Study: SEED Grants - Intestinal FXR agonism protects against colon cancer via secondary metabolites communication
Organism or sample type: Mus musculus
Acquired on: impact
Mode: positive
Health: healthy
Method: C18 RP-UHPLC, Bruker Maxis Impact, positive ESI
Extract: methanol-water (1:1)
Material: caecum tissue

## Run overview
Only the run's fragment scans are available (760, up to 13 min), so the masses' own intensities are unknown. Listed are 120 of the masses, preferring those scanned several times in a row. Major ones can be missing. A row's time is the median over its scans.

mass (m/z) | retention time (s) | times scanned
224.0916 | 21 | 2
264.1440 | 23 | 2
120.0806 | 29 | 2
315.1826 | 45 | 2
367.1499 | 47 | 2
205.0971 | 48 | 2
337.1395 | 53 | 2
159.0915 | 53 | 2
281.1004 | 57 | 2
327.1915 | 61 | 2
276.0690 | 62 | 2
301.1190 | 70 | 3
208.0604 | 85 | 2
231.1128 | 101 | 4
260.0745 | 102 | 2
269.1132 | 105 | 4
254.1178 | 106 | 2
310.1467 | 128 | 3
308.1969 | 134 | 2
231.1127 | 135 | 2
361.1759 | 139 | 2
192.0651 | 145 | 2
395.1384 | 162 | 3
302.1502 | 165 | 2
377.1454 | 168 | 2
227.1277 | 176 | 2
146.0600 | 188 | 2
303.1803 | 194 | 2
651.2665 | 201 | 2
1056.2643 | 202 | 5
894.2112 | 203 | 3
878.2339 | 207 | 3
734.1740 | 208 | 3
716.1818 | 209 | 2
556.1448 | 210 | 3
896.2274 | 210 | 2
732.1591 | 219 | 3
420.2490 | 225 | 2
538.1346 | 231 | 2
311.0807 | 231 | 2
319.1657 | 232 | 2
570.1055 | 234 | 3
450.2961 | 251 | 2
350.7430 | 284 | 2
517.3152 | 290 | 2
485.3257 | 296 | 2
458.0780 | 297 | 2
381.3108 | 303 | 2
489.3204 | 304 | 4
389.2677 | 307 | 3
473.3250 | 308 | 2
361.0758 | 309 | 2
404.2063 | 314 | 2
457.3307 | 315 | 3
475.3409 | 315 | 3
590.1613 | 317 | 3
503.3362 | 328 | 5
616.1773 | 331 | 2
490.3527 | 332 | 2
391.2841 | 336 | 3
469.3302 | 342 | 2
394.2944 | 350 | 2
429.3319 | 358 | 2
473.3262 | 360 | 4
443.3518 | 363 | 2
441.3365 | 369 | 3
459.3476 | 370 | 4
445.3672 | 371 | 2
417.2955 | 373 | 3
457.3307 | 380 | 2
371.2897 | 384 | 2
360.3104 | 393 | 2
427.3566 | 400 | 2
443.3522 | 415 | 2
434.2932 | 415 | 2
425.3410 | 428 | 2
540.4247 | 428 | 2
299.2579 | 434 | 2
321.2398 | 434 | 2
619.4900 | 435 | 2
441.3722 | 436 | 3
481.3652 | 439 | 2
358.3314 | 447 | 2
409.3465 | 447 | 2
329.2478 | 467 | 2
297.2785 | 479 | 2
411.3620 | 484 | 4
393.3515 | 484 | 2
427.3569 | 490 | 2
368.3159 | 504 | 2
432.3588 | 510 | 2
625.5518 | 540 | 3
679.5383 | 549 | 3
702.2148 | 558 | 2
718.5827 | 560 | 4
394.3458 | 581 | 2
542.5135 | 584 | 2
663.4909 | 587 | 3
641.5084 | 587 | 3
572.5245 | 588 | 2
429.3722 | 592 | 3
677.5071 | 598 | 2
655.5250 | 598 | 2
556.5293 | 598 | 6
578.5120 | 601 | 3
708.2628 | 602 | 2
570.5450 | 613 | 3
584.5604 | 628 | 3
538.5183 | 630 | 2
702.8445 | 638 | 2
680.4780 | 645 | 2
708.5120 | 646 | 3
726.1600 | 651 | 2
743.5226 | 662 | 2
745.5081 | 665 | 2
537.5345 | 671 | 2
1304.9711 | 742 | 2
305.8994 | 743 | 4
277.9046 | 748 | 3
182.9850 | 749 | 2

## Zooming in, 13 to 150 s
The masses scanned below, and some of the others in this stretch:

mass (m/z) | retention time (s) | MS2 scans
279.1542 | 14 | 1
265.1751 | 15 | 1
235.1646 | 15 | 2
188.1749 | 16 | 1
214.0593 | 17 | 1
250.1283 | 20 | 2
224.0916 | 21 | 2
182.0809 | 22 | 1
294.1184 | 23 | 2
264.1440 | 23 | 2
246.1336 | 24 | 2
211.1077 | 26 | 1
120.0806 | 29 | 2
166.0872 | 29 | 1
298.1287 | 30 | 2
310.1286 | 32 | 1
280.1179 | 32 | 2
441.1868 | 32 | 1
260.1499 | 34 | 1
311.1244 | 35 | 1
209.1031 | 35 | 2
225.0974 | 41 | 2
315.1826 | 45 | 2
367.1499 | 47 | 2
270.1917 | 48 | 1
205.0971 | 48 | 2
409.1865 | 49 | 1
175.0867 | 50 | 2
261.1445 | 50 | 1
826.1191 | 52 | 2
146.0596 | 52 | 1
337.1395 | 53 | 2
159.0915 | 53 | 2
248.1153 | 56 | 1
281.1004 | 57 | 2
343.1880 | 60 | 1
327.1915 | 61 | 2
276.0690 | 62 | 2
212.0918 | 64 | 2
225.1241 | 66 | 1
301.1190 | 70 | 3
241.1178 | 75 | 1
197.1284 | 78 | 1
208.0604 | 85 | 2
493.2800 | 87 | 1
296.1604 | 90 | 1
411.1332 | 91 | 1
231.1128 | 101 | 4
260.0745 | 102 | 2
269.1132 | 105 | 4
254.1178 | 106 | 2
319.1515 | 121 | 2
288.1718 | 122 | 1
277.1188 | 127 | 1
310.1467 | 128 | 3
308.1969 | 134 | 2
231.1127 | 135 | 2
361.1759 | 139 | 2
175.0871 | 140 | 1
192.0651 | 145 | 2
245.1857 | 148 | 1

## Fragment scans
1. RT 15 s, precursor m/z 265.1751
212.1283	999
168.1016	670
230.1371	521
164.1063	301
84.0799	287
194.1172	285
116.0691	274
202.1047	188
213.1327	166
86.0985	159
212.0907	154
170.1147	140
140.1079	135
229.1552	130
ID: Mass differences fit H2O + NH3 to 230.1371. No confident formula. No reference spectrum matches.

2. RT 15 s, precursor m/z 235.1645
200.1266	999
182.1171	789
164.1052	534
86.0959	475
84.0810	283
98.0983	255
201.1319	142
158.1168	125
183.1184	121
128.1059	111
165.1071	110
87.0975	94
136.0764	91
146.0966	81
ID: Tentative composition C10H23N2O4+. This spectrum alone may not be enough to confirm it.

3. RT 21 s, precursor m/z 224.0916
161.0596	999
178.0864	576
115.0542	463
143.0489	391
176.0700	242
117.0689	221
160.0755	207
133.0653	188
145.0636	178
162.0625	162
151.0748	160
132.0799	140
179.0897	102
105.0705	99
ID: Likely formula C11H13NO4 ([M+H]+, ion C11H14NO4+). (p = 0.98).
Fragment ions: 105.0705: C8H9+; 115.0542: C9H7+; 117.0689: C9H9+; 132.0799: C9H10N+ (loss of C2H4O4); 133.0653: C9H9O+ (loss of C2H5NO3); 143.0489: C10H7O+; 145.0636: C10H9O+ (loss of CH5NO3); 151.0748: C9H11O2+ (loss of C2H3NO2); 160.0755: C10H10NO+ (loss of CH2O2 + H2O); 161.0596: C10H9O2+ (loss of CH5NO2); 176.0700: C10H10NO2+ (loss of CH4O2); 178.0864: C10H12NO2+ (loss of CH2O2)
Candidates for C11H13NO4 [M+H]+, with the chance of each: CC1(C(=O)O)NCCc2cc(O)c(O)cc21, p=33%; CC1NC(C(=O)O)Cc2cc(O)c(O)cc21, p=17%; other, p=50%

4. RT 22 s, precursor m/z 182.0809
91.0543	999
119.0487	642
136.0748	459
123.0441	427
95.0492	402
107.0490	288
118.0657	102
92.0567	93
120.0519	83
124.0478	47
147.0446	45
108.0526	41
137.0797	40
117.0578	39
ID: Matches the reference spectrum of Tyrosine. Formula C9H11NO3, ion [M+H]+, structure NC(Cc1ccc(O)cc1)C(=O)O. Compound class: Carboxylic acids and derivatives.
Fragment ions: 91.0543: C7H7+ benzyl/tropylium; 95.0492: C6H7O+ (*c1ccc(O)cc1); 107.0490: C7H7O+ hydroxybenzyl; 119.0487: C8H7O+ (loss of CH5NO2); 123.0441: C7H7O2+ (loss of C2H5NO); 136.0748: C8H10NO+ tyrosine immonium; 147.0446: C9H7O2+ (loss of H2O + NH3)

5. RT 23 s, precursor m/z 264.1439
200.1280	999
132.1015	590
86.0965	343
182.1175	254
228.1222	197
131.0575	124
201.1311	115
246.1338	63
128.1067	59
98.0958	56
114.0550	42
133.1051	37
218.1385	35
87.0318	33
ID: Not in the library, but it fragments like a known compound (CC(C)(C)C(N)C(=O)OCC(=O)C(O)C(O)C(O)CO) offset by -30.0106 = -CH2O. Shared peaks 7, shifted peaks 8. Ion C11H22NO6+, neutral C11H21NO6. Treat the relationship as a lead only.
Fragment ions: 86.0965: C5H12N+; 98.0958: C6H12N+; 128.1067: C7H14NO+; 132.1015: C6H14NO2+; 182.1175: C10H16NO2+; 200.1280: C10H18NO3+ (loss of CH2O2 + H2O); 218.1385: C10H20NO4+ (loss of CH2O2); 228.1222: C11H18NO4+ (loss of 2 H2O); 246.1338: C11H20NO5+ (loss of H2O)

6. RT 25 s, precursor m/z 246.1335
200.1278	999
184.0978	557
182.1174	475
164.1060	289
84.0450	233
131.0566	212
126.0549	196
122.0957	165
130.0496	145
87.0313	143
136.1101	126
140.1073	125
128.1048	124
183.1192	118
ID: Likely formula C11H19NO5 ([M+H]+, ion C11H20NO5+). (p = 0.93). Likely class: Carboxylic acids and derivatives.
Fragment ions: 84.0450: C4H6NO+; 122.0957: C8H12N+; 126.0549: C6H8NO2+; 130.0496: C5H8NO3+; 140.1073: C8H14NO+; 164.1060: C10H14NO+; 182.1174: C10H16NO2+ (loss of CH2O2 + H2O); 200.1278: C10H18NO3+ (loss of CH2O2)
Candidates for C11H19NO5 [M+H]+, with the chance of each: CC(C)CC(C(=O)O)N1CC(O)CC1C(=O)O, p=41%; CC(=O)C(CCC(=O)O)NC(C(=O)O)C(C)C (in silico), p=3%; other, p=56%

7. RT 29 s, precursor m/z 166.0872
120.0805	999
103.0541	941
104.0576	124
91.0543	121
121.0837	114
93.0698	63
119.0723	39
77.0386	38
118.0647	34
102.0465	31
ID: [M+H]+ of C9H11NO2: Phenylalanine, NC(Cc1ccccc1)C(=O)O. (p = 0.93). Likely class: Carboxylic acids and derivatives.
Fragment ions: 91.0543: C7H7+ benzyl/tropylium; 93.0698: C7H9+ (*Cc1ccccc1); 103.0541: C8H7+ (loss of CH5NO2); 120.0805: C8H10N+ phenylalanine immonium
Candidates for C9H11NO2 [M+H]+, with the chance of each: Phenylalanine, NC(Cc1ccccc1)C(=O)O, p=93%; other, p=7%

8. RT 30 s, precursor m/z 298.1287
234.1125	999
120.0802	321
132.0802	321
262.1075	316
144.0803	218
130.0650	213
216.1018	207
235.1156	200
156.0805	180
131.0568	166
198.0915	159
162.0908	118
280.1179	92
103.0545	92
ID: Likely formula C14H19NO6 ([M+H]+, ion C14H20NO6+). (p = 0.99). Likely class: Carboxylic acids and derivatives.
Fragment ions: 103.0545: C8H7+; 120.0802: C8H10N+; 130.0650: C9H8N+; 132.0802: C9H10N+; 144.0803: C10H10N+; 156.0805: C11H10N+; 162.0908: C10H12NO+; 198.0915: C13H12NO+; 216.1018: C13H14NO2+; 234.1125: C13H16NO3+ (loss of CH2O2 + H2O); 262.1075: C14H16NO4+ (loss of 2 H2O); 280.1179: C14H18NO5+ (loss of H2O)
Candidates for C14H19NO6 [M+H]+, with the chance of each: O=C(O)C(Cc1ccccc1)NCC1(O)OCC(O)C1O, p=28%; O=CC(NC(Cc1ccccc1)C(=O)O)C(O)C(O)CO (in silico), p=5%; O=C(O)C(Cc1ccccc1)N=CC(O)C(O)C(O)CO (in silico), p=3%; other, p=64%

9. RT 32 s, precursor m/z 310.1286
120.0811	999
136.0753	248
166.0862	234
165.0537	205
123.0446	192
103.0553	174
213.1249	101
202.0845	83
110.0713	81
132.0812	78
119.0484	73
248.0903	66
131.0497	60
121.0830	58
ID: Composition C15H20NO6+; not identified further. (p = 0.99).
Fragment ions: 119.0484: C8H7O+; 120.0811: C8H10N+; 123.0446: C7H7O2+; 131.0497: C9H7O+; 132.0812: C9H10N+; 136.0753: C8H10NO+; 165.0537: C9H9O3+; 166.0862: C9H12NO2+; 248.0903: C13H14NO4+ (loss of C2H6O2)

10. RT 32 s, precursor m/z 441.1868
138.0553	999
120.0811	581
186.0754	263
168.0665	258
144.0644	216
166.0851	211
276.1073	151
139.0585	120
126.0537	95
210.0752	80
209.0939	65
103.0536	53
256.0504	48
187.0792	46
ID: Likely formula C20H28N2O9 ([M+H]+, ion C20H29N2O9+). (p = 0.96).
Fragment ions: 103.0536: C8H7+; 120.0811: C8H10N+; 138.0553: C7H8NO2+; 144.0644: C6H10NO3+; 166.0851: C9H12NO2+; 186.0754: C8H12NO4+; 210.0752: C10H12NO4+; 276.1073: C11H18NO7+

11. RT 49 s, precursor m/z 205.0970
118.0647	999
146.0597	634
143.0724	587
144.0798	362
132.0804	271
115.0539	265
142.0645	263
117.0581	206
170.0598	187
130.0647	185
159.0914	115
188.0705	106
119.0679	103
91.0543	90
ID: Tryptophan, C11H12N2O2, [M+H]+, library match (level 2). SMILES NC(Cc1c[nH]c2ccccc12)C(=O)O. Class: Indoles and derivatives.
Fragment ions: 91.0543: C7H7+; 115.0539: C9H7+ (loss of C2H6N2O2); 117.0581: C8H7N+•; 118.0647: C8H8N+ (*c1c[nH]c2ccccc12); 130.0647: C9H8N+ indolylmethyl (quinolinium); 132.0804: C9H10N+ (*Cc1c[nH]c2ccccc12); 142.0645: C10H8N+ (loss of CH5NO2); 143.0724: C10H9N+•; 144.0798: C10H10N+ (loss of CH3NO2); 146.0597: C9H8NO+ (loss of C2H5NO); 159.0914: C10H11N2+ tryptophan immonium; 170.0598: C11H8NO+ (loss of H2O + NH3); 188.0705: C11H10NO2+ (loss of NH3)

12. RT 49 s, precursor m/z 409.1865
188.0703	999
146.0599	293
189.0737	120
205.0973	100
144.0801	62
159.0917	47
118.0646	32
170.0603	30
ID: Composition C22H25N4O4+; not identified further. (p = 0.99). Likely class: Indoles and derivatives.
Fragment ions: 144.0801: C10H10N+; 146.0599: C9H8NO+; 159.0917: C10H11N2+; 188.0703: C11H10NO2+; 205.0973: C11H13N2O2+

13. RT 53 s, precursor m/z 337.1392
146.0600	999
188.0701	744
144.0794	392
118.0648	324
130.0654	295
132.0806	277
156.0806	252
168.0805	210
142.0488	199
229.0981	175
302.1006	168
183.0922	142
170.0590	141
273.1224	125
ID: Likely formula C16H20N2O6 ([M+H]+, ion C16H21N2O6+). (p = 0.98).
Fragment ions: 118.0648: C8H8N+; 130.0654: C9H8N+; 132.0806: C9H10N+; 142.0488: C6H8NO3+; 146.0600: C9H8NO+; 156.0806: C11H10N+; 168.0805: C12H10N+; 170.0590: C11H8NO+; 183.0922: C12H11N2+; 188.0701: C11H10NO2+; 273.1224: C15H17N2O3+ (loss of CH2O2 + H2O); 302.1006: C16H16NO5+ (loss of H2O + NH3)
Candidates for C16H20N2O6 [M+H]+, with the chance of each: NC(Cc1cn(C2OCC(O)C(O)C2O)c2ccccc12)C(=O)O, p=11%; NC(Cc1cn(C2OC(CO)C(O)C2O)c2ccccc12)C(=O)O (in silico), p=9%; O=C(O)C1Cc2c([nH]c3ccccc23)C(C(O)C(O)C(O)CO)N1, p=8%; NC(Cc1c(C2OCC(O)C(O)C2O)[nH]c2ccccc12)C(=O)O, p=7%; other, p=65%

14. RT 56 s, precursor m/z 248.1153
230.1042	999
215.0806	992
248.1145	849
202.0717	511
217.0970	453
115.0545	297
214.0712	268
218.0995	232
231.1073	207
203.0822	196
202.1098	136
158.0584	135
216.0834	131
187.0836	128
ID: Mass differences fit H2O to 230.1042, CH2O2 to 202.1098. Low-mass fragments fit 115.0545 C9H7+. No confident formula. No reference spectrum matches.

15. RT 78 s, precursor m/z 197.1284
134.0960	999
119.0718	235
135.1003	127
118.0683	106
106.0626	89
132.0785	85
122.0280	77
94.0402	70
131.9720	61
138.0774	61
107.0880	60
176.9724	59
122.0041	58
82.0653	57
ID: Likely formula C10H16N2O2 ([M+H]+, ion C10H17N2O2+). A better scan would help confirm this. (p = 0.80).
Fragment ions: 82.0653: C5H8N+; 119.0718: C8H9N+•; 134.0960: C9H12N+ (loss of CH5NO2)

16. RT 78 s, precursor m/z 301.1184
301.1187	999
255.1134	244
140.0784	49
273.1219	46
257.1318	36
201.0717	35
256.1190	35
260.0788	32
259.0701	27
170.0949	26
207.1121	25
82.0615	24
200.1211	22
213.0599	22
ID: Tentative composition C16H17N2O4+. (p = 0.79).
Fragment ions: 255.1134: C15H15N2O2+ (loss of CH2O2); 259.0701: C13H11N2O4+ (loss of C3H6); 260.0788: C13H12N2O4+•; 273.1219: C15H17N2O3+ (loss of CO); 301.1187: precursor

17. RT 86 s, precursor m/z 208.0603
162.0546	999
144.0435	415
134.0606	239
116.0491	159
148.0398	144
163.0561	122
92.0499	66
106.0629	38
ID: Likely formula C10H9NO4 ([M+H]+, ion C10H10NO4+). (p = 0.99). Likely class: Indoles and derivatives.
Fragment ions: 92.0499: C6H6N+; 116.0491: C8H6N+ (loss of C2H4O4); 134.0606: C8H8NO+ (loss of C2H2O3); 144.0435: C9H6NO+ (loss of CH2O2 + H2O); 148.0398: C8H6NO2+ (loss of C2H4O2); 162.0546: C9H8NO2+ (loss of CH2O2)
Candidates for C10H9NO4 [M+H]+, with the chance of each: 2-(7-hydroxy-2-oxo-1,3-dihydroindol-3-yl)acetic acid, O=C(O)CC1C(=O)Nc2c(O)cccc21, p=14%; 2-(6-hydroxy-2-oxo-1,3-dihydroindol-3-yl)acetic acid, O=C(O)CC1C(=O)Nc2cc(O)ccc21, p=5%; 2-(5-hydroxy-2-oxo-1,3-dihydroindol-3-yl)acetic acid, O=C(O)CC1C(=O)Nc2ccc(O)cc21 (in silico), p=3%; other, p=78%

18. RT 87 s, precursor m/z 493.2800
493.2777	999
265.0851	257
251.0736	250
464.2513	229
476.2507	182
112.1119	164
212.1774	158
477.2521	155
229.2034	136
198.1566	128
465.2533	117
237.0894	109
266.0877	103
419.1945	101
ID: Tentative composition C28H37N4O4+. This spectrum alone may not be enough to confirm it.

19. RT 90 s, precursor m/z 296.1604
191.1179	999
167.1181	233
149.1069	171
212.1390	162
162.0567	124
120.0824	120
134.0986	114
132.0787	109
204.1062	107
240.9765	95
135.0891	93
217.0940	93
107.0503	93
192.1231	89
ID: Tentative composition C14H22N3O4+. (p = 0.55).
Fragment ions: 149.1069: C9H13N2+; 167.1181: C9H15N2O+; 191.1179: C11H15N2O+; 212.1390: C10H18N3O2+ (loss of C4H4O2)

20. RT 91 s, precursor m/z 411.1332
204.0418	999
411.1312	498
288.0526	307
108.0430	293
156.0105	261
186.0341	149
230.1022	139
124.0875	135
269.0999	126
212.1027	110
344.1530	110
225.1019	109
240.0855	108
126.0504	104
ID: Likely formula C17H22N4O6S ([M+H]+, ion C17H23N4O6S+). A better scan would help confirm this. (p = 0.84).
Fragment ions: 108.0430: C4H4N4+•; 124.0875: C6H10N3+; 156.0105: C6H6NO2S+; 212.1027: C9H14N3O3+; 230.1022: C10H16NO5+; 240.0855: C11H14NO5+; 269.0999: C11H15N3O5+•; 288.0526: C11H14NO6S+; 411.1312: precursor
Candidates for C17H22N4O6S [M+H]+, with the chance of each: Cc1cc(C)nc(NS(=O)(=O)c2ccc(NC3OCC(O)C(O)C3O)cc2)n1 (in silico), p=13%; Cc1cc(C)nc(NS(=O)(=O)c2ccc(NC3OC(CO)C(O)C3O)cc2)n1 (in silico), p=3%; other, p=84%

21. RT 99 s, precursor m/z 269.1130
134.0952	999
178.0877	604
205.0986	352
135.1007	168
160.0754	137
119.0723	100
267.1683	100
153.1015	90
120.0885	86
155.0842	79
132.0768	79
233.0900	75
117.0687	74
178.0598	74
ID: Composition C12H17N2O5+; not identified further. A better scan would help confirm this. (p = 0.94).
Fragment ions: 117.0687: C9H9+; 119.0723: C8H9N+•; 134.0952: C9H12N+; 153.1015: C8H13N2O+; 160.0754: C10H10NO+

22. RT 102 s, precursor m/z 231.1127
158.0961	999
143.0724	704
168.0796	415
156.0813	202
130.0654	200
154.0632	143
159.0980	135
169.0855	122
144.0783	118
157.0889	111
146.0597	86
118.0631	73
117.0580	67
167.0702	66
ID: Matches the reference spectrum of Tetrahydroharman-3-carboxylic acid. Formula C13H14N2O2, ion [M+H]+, structure C1c2c([nH]c3ccccc23)C(C)NC1C(=O)O. Class: Harmala alkaloids.
Fragment ions: 130.0654: C9H8N+ indolylmethyl (quinolinium); 143.0724: C10H9N+•; 146.0597: C9H8NO+ (loss of C4H7NO); 156.0813: C11H10N+ (loss of C2H5NO2); 157.0889: C11H11N+•; 158.0961: C11H12N+ (loss of C2H3NO2); 168.0796: C12H10N+ (loss of CH5NO2)

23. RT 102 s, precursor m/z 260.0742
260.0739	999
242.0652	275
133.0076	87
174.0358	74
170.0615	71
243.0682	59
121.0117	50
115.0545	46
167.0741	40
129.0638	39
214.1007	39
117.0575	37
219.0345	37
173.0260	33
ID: Composition C14H14NO2S+; not identified further. A better scan would help confirm this.

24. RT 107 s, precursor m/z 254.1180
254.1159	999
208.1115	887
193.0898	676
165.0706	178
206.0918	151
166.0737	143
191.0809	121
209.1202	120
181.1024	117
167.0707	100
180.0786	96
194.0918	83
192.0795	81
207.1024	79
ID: Tentative composition C16H16NO2+. A better scan would help confirm this.

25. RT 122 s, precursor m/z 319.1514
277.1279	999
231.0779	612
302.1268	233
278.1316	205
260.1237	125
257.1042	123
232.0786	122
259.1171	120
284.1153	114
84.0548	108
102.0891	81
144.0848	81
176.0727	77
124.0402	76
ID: Tentative composition C14H19N6O3+. A better scan would help confirm this.

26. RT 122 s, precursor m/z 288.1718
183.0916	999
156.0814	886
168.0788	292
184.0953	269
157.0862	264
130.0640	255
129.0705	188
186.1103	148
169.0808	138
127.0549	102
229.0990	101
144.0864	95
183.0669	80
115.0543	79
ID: Tentative composition C16H22N3O2+. A better scan would help confirm this. (p = 0.57).
Fragment ions: 115.0543: C9H7+; 127.0549: C10H7+; 129.0705: C10H9+; 130.0640: C9H8N+; 156.0814: C11H10N+; 183.0916: C12H11N2+

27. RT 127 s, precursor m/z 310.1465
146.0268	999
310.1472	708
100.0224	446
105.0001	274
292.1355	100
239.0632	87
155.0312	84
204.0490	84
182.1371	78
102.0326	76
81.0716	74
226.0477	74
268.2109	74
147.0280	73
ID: Tentative composition C16H24NO3S+. (p = 0.55).
Fragment ions: 105.0001: C3H5O2S+; 146.0268: C5H8NO2S+; 292.1355: C16H22NO2S+ (loss of H2O); 310.1472: precursor

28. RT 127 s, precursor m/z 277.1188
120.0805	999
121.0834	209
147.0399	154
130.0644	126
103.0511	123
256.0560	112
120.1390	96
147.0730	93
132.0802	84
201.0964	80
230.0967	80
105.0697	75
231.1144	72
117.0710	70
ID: Likely formula C14H16N2O4 ([M+H]+, ion C14H17N2O4+). (p = 0.82). Likely class: Carboxylic acids and derivatives. A better scan would help confirm this.
Fragment ions: 105.0697: C8H9+; 120.0805: C8H10N+; 130.0644: C9H8N+; 132.0802: C9H10N+; 147.0399: C4H7N2O4+

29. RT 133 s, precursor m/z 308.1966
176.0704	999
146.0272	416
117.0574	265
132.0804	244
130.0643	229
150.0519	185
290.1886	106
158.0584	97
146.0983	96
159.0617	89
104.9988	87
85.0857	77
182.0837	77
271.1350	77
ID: Likely formula C16H25N3O3 ([M+H]+, ion C16H26N3O3+). (p = 0.88).
Fragment ions: 117.0574: C8H7N+•; 130.0643: C9H8N+; 132.0804: C9H10N+; 176.0704: C10H10NO2+

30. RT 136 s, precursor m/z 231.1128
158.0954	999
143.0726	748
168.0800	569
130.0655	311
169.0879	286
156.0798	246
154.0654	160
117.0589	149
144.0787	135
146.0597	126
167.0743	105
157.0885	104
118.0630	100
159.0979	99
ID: [M+H]+ of C13H14N2O2: Tetrahydroharman-3-carboxylic acid, CC1NC(C(=O)O)Cc2c1[nH]c1ccccc21, or an isomer much like it. (p = 0.94). Likely class: Harmala alkaloids.
Fragment ions: 130.0655: C9H8N+; 143.0726: C10H9N+•; 146.0597: C9H8NO+ (loss of C4H7NO); 154.0654: C11H8N+ (loss of C2H7NO2); 156.0798: C11H10N+ (loss of C2H5NO2); 157.0885: C11H11N+•; 158.0954: C11H12N+ (loss of C2H3NO2); 168.0800: C12H10N+ (loss of CH5NO2); 169.0879: C12H11N+•
Candidates for C13H14N2O2 [M+H]+, with the chance of each: Tetrahydroharman-3-carboxylic acid, CC1NC(C(=O)O)Cc2c1[nH]c1ccccc21, p=36%; CC1c2c([nH]c3ccccc23)CNC1C(=O)O, p=4%; other, p=60%

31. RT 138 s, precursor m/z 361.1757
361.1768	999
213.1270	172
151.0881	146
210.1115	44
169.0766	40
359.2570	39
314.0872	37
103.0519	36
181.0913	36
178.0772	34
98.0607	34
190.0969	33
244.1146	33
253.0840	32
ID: No confident formula. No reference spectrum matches.

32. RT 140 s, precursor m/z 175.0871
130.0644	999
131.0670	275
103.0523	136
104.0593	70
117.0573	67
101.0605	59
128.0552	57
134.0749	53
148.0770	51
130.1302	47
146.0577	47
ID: Mass differences fit CH3NO to 130.0644. Low-mass fragments fit 130.0644 C9H8N+. Tentative formulas, best first: C10H11N2O+, score 0.57. Top candidate: [M+H]+ of C10H10N2O. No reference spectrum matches.

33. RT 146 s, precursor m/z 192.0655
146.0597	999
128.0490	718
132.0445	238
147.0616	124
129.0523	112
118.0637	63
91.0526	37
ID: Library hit: (2-oxo-2,3-dihydro-1H-indol-3-yl)acetic acid; C10H9NO3; [M+H]+; O=C(O)CC1C(O)=Nc2ccccc21. Alternative with the same formula: 2-oxo-1,2,3,4-tetrahydroquinoline-4-carboxylic acid (O=C1CC(C(=O)O)c2ccccc2N1). Belongs to Indoles and derivatives.
Fragment ions: 128.0490: C9H6N+ (loss of CH2O2 + H2O); 132.0445: C8H6NO+ (loss of C2H4O2); 146.0597: C9H8NO+ (loss of CH2O2)

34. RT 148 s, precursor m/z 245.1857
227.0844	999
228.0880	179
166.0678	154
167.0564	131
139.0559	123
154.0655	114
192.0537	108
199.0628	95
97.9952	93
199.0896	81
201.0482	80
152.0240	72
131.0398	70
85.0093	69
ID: Composition C12H25N2O3+; not identified further. A better scan would help confirm this. Much of the strong signal is not assigned to this ion.

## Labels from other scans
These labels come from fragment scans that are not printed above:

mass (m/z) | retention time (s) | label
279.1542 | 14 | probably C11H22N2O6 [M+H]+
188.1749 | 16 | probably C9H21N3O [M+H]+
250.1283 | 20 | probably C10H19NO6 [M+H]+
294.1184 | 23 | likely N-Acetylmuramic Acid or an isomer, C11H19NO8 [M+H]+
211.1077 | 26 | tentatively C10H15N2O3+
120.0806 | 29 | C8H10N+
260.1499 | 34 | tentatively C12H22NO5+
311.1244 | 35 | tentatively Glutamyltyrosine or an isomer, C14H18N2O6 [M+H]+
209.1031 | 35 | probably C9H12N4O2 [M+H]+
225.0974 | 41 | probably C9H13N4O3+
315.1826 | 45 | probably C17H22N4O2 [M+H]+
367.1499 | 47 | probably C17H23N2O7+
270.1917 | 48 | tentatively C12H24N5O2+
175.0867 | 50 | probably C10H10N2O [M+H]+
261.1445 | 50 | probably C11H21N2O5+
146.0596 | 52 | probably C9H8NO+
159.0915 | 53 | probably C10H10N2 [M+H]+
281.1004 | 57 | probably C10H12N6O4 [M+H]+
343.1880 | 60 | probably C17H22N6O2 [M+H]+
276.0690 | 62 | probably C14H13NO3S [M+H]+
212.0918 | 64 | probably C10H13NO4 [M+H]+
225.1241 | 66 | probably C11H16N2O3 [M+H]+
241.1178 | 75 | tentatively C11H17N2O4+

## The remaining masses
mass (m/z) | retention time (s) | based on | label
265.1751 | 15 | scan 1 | no label
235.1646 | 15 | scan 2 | tentatively C10H23N2O4+
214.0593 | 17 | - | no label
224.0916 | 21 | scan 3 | probably C11H13NO4 [M+H]+
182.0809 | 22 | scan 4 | putatively Tyrosine, C9H11NO3 [M+H]+
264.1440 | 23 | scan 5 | C11H22NO6+
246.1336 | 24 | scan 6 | probably C11H19NO5 [M+H]+
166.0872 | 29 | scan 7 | Phenylalanine, C9H11NO2 [M+H]+
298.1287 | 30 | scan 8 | probably C14H19NO6 [M+H]+
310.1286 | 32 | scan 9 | C15H20NO6+
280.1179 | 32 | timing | probably [M+H-H2O]+ of the molecule that gives 298.1287 (C14H19NO6)
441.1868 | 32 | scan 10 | probably C20H28N2O9 [M+H]+
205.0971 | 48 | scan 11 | putatively Tryptophan, C11H12N2O2 [M+H]+
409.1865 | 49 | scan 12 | C22H25N4O4+
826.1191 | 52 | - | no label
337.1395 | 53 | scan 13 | probably C16H20N2O6 [M+H]+
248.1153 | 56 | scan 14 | no label
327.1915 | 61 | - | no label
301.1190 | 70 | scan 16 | tentatively C16H17N2O4+
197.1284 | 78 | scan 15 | probably C10H16N2O2 [M+H]+
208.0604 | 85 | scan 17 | probably C10H9NO4 [M+H]+
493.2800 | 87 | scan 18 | tentatively C28H37N4O4+
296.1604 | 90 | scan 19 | tentatively C14H22N3O4+
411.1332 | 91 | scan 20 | probably C17H22N4O6S [M+H]+
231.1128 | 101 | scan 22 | putatively Tetrahydroharman-3-carboxylic acid, C13H14N2O2 [M+H]+
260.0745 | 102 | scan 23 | probably C14H14NO2S+
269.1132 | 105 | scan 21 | probably C12H17N2O5+
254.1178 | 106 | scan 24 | tentatively C16H16NO2+
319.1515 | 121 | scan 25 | tentatively C14H19N6O3+
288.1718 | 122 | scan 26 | tentatively C16H22N3O2+
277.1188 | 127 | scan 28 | probably C14H16N2O4 [M+H]+
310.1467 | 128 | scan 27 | tentatively C16H24NO3S+
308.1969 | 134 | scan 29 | probably C16H25N3O3 [M+H]+
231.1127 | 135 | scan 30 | Tetrahydroharman-3-carboxylic acid or an isomer, C13H14N2O2 [M+H]+
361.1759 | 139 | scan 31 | no label
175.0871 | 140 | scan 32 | no label
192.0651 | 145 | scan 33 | putatively (2-oxo-2,3-dihydro-1H-indol-3-yl)acetic acid or an isomer, C10H9NO3 [M+H]+
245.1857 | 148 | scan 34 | probably C12H25N2O3+ (the spectrum may be mixed)

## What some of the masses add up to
- At 30 s, 2 masses probably come from one molecule, C14H19NO6: 298.1287 [M+H]+ and 280.1179 [M+H-H2O]+.